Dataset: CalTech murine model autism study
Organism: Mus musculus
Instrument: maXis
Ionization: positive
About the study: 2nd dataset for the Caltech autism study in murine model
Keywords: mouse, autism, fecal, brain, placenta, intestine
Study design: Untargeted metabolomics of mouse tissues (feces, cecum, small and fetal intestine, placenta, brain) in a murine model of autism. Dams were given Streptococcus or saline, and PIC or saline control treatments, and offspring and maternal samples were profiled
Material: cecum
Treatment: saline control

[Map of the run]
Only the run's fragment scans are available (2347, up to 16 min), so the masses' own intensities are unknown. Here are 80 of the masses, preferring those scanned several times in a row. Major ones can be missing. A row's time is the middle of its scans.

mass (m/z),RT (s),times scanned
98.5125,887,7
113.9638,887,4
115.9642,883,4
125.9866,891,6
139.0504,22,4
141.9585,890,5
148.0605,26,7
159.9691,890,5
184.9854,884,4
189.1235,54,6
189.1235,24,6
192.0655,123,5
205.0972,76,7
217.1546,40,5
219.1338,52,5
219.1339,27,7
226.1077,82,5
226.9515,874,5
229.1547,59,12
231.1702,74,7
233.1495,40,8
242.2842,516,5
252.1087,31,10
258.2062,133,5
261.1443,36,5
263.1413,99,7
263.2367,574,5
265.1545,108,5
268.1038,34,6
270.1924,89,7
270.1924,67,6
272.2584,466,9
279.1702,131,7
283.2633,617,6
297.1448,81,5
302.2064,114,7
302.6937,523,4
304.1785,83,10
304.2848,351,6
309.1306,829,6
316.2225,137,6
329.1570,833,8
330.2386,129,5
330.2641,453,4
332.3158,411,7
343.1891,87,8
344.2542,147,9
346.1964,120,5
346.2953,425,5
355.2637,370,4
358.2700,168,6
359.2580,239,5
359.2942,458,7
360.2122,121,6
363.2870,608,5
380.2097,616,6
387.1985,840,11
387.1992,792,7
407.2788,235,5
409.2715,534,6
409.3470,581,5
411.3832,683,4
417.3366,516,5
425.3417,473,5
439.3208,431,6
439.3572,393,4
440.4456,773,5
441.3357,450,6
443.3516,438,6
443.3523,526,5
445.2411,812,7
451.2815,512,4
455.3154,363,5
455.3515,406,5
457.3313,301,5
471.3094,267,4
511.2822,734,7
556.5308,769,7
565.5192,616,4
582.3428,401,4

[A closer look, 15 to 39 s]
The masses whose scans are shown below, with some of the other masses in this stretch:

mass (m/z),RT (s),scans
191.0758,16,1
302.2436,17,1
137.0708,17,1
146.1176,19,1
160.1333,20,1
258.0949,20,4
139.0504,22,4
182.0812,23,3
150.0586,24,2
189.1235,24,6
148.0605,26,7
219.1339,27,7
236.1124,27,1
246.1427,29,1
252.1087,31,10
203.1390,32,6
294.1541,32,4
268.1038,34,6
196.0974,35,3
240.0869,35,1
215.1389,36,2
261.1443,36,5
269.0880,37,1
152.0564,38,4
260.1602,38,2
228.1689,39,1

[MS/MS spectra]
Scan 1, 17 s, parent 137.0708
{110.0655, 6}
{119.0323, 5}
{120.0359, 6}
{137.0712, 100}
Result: The ion is C7H9N2O+.

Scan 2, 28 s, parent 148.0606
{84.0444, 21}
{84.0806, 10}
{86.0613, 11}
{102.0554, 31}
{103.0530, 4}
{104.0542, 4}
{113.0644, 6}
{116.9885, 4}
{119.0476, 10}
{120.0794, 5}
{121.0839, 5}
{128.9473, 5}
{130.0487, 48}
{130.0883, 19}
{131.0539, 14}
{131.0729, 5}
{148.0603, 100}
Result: The ion is C5H10NO4+. A better scan would help confirm this.

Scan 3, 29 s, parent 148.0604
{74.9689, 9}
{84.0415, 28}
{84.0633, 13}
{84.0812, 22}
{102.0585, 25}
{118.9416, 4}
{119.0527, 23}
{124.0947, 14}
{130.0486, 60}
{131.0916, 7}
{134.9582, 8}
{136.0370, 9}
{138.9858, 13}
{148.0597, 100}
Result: The ion is C5H10NO4+. A better scan would help confirm this.

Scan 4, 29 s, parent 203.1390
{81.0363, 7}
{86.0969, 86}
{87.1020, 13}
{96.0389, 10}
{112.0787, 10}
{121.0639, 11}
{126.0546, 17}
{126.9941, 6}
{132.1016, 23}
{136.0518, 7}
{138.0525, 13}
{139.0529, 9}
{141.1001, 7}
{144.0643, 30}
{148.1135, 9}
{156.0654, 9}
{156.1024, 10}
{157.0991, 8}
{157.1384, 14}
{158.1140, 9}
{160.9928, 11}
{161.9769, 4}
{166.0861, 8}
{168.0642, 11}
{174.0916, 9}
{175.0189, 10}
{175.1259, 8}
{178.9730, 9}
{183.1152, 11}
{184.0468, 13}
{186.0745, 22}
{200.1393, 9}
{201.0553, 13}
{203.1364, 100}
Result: Fragments with one fitting formula: 156.1024 C8H14NO2+, 132.1016 C6H14NO2+, 86.0969 C5H12N+. Commonly read as 86.0969 (leucine or isoleucine immonium), though other structures fit.

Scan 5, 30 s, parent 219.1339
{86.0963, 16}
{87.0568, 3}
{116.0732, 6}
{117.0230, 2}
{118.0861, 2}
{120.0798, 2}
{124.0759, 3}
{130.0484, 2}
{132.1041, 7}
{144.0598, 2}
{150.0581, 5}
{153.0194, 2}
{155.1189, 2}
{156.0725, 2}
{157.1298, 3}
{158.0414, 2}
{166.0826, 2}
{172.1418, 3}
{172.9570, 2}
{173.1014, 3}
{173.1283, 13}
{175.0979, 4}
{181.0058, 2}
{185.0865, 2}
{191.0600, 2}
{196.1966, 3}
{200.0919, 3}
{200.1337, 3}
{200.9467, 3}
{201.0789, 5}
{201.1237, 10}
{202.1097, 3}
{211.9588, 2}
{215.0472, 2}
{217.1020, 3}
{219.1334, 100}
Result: Likely formula C9H18N2O4 ([M+H]+, ion C9H19N2O4+).

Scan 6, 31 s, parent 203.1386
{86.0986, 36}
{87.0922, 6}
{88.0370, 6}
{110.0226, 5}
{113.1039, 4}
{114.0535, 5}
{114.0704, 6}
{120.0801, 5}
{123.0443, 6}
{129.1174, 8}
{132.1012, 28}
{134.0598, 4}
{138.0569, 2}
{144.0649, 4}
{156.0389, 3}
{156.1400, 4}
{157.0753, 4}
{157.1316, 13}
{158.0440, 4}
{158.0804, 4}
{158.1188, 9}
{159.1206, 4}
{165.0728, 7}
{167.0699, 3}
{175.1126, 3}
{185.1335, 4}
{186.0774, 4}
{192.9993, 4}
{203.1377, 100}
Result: Likely formula C9H18N2O3 ([M+H]+, ion C9H19N2O3+).

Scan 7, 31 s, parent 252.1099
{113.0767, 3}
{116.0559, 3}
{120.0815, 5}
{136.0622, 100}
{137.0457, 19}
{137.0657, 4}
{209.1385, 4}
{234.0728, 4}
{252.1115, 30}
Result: Likely formula C10H13N5O3 ([M+H]+, ion C10H14N5O3+). A better scan would help confirm this.
Peak assignments: 120.0815 C8H10N+; 136.0622 C5H6N5+; 137.0457 C5H5N4O+; 252.1115 C10H14N5O3+ (precursor)
Candidates for C10H13N5O3 [M+H]+, with the chance of each: cordycepin, Nc1ncnc2c1ncn2C1OC(CO)CC1O, p=16%; 5'-deoxyadenosine, CC1OC(n2cnc3c(N)ncnc32)C(O)C1O, p=3%; none of these, p=81%

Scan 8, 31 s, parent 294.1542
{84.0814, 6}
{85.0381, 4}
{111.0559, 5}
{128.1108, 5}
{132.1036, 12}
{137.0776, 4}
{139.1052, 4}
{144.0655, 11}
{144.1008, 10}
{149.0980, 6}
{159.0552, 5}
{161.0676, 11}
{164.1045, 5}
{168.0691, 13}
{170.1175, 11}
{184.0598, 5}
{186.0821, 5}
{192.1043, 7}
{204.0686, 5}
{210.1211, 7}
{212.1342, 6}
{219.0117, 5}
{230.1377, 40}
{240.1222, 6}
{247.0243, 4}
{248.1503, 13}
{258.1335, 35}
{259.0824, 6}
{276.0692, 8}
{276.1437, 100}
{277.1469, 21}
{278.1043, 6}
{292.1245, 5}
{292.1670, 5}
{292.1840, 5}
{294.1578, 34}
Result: Likely formula C12H23NO7 ([M+H]+, ion C12H24NO7+).
Peak assignments: 84.0814 C5H10N+; 144.0655 C6H10NO3+; 170.1175 C9H16NO2+; 230.1377 C11H20NO4+ (loss of CH2O2 + H2O); 240.1222 C12H18NO4+ (loss of 3 H2O); 258.1335 C12H20NO5+ (loss of 2 H2O); 276.1437 C12H22NO6+ (loss of H2O); 294.1578 C12H24NO7+ (precursor)

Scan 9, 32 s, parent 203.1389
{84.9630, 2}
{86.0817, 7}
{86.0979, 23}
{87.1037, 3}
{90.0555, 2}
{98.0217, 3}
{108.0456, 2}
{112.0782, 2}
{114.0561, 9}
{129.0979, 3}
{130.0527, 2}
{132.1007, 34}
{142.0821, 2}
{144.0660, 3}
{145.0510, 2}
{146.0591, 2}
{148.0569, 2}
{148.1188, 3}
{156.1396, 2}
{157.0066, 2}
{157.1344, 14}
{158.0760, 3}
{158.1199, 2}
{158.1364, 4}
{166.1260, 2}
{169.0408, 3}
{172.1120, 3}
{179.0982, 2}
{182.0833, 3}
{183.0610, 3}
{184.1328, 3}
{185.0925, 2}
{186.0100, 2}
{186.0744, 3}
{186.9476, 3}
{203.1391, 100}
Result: Likely formula C9H18N2O3 ([M+H]+, ion C9H19N2O3+).

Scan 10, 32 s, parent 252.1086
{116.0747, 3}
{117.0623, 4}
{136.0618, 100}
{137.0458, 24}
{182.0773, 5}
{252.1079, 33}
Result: Likely formula C10H13N5O3 ([M+H]+, ion C10H14N5O3+). A better scan would help confirm this.
Peak assignments: 136.0618 C5H6N5+; 137.0458 C5H5N4O+; 252.1079 C10H14N5O3+ (precursor)
Candidates for C10H13N5O3 [M+H]+, with the chance of each: cordycepin, Nc1ncnc2c1ncn2C1OC(CO)CC1O, p=16%; 5'-deoxyadenosine, CC1OC(n2cnc3c(N)ncnc32)C(O)C1O, p=3%; none of these, p=81%

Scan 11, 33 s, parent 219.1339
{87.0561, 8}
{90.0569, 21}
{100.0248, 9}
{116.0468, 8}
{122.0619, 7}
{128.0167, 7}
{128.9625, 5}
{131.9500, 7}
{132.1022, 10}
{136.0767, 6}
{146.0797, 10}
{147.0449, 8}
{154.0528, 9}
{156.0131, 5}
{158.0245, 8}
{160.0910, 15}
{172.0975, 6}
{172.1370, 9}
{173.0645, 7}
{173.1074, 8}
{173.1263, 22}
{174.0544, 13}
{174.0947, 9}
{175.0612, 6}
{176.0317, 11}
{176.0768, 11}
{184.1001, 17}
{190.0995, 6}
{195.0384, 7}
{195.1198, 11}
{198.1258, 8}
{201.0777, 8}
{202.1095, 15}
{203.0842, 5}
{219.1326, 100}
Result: Best ion formula, uncertain: C9H19N2O4+.

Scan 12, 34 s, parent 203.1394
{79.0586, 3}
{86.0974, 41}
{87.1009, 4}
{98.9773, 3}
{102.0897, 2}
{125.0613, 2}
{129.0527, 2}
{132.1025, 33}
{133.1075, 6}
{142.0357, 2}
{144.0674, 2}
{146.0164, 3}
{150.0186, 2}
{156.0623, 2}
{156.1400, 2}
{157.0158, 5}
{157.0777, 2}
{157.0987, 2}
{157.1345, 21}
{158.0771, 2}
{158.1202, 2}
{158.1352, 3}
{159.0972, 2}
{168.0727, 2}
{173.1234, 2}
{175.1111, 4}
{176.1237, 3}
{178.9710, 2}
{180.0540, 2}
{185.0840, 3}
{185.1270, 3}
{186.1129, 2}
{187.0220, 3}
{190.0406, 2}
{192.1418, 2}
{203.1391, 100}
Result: Likely formula C9H18N2O3 ([M+H]+, ion C9H19N2O3+). Class: Carboxylic acids and derivatives.
Peak assignments: 86.0974 C5H12N+; 132.1025 C6H14NO2+ (loss of C3H5NO); 157.1345 C8H17N2O+ (loss of CH2O2); 186.1129 C9H16NO3+ (loss of NH3); 203.1391 C9H19N2O3+ (precursor)
Candidates for C9H18N2O3 [M+H]+, with the chance of each: H-Beta-Ala-Leu-OH, CC(C)CC(NC(=O)CCN)C(=O)O, p=15%; Ala-Leu, CC(C)CC(NC(=O)C(C)N)C(=O)O, p=8%; Ala-Ile, CCC(C)C(NC(=O)C(C)N)C(=O)O, p=8%; none of these, p=69%

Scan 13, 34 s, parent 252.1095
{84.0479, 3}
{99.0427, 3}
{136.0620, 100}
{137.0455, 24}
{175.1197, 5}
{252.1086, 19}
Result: [M+H]+ of C10H13N5O3; best candidate, uncertain: Deoxyadenosine, Nc1ncnc2c1ncn2C1CC(O)C(CO)O1.
Peak assignments: 136.0620 C5H6N5+; 137.0455 C5H5N4O+; 252.1086 C10H14N5O3+ (precursor)
Candidates for C10H13N5O3 [M+H]+, with the chance of each: Deoxyadenosine, Nc1ncnc2c1ncn2C1CC(O)C(CO)O1, p=58%; 5'-deoxyadenosine, CC1OC(n2cnc3c(N)ncnc32)C(O)C1O, p=4%; cordycepin, Nc1ncnc2c1ncn2C1OC(CO)CC1O, p=4%; none of these, p=34%

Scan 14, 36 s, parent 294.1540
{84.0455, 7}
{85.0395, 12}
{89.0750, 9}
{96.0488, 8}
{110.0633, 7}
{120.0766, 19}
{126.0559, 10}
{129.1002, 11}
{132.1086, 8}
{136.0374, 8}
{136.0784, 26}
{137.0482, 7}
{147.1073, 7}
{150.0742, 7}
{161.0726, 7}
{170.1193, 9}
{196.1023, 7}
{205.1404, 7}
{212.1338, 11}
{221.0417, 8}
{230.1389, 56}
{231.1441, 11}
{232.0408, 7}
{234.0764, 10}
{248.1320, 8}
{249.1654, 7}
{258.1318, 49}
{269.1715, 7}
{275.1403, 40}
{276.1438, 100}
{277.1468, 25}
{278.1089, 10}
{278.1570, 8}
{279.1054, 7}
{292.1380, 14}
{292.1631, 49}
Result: The ion is C12H24NO7+. A better scan would help confirm this.

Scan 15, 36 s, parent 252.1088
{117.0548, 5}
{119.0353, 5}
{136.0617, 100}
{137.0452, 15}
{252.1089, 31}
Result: [M+H]+ of C10H13N5O3; best candidate, uncertain: Deoxyadenosine, Nc1ncnc2c1ncn2C1CC(O)C(CO)O1.
Peak assignments: 117.0548 C5H9O3+; 119.0353 C5H3N4+; 136.0617 C5H6N5+; 137.0452 C5H5N4O+; 252.1089 C10H14N5O3+ (precursor)
Candidates for C10H13N5O3 [M+H]+, with the chance of each: Deoxyadenosine, Nc1ncnc2c1ncn2C1CC(O)C(CO)O1, p=55%; 5'-deoxyadenosine, CC1OC(n2cnc3c(N)ncnc32)C(O)C1O, p=5%; none of these, p=40%

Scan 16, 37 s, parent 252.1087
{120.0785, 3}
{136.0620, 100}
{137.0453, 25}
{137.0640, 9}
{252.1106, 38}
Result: [M+H]+ of C10H13N5O3; best candidate, uncertain: Deoxyadenosine, Nc1ncnc2c1ncn2C1CC(O)C(CO)O1.
Peak assignments: 136.0620 C5H6N5+; 137.0453 C5H5N4O+; 252.1106 C10H14N5O3+ (precursor)
Candidates for C10H13N5O3 [M+H]+, with the chance of each: Deoxyadenosine, Nc1ncnc2c1ncn2C1CC(O)C(CO)O1, p=59%; 5'-deoxyadenosine, CC1OC(n2cnc3c(N)ncnc32)C(O)C1O, p=4%; cordycepin, Nc1ncnc2c1ncn2C1OC(CO)CC1O, p=4%; none of these, p=33%

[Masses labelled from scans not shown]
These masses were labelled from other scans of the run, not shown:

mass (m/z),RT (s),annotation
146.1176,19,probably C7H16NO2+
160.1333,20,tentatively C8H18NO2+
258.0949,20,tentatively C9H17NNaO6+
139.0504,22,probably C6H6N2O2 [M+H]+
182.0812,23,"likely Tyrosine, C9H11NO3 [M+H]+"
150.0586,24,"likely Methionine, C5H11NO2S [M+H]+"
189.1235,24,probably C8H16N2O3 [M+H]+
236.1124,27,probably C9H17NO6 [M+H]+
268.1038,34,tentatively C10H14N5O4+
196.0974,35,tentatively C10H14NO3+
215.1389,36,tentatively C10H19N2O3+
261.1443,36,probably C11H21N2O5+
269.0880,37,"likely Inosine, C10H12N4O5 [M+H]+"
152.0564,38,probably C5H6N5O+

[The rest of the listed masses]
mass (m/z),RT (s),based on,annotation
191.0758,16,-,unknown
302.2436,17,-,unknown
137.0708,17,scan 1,probably C7H9N2O+
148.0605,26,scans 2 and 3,probably C5H10NO4+
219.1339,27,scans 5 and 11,probably C9H18N2O4 [M+H]+
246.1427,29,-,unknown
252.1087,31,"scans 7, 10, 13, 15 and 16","tentatively Deoxyadenosine, C10H13N5O3 [M+H]+"
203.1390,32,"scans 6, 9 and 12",probably C9H18N2O3 [M+H]+
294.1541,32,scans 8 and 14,probably C12H23NO7 [M+H]+
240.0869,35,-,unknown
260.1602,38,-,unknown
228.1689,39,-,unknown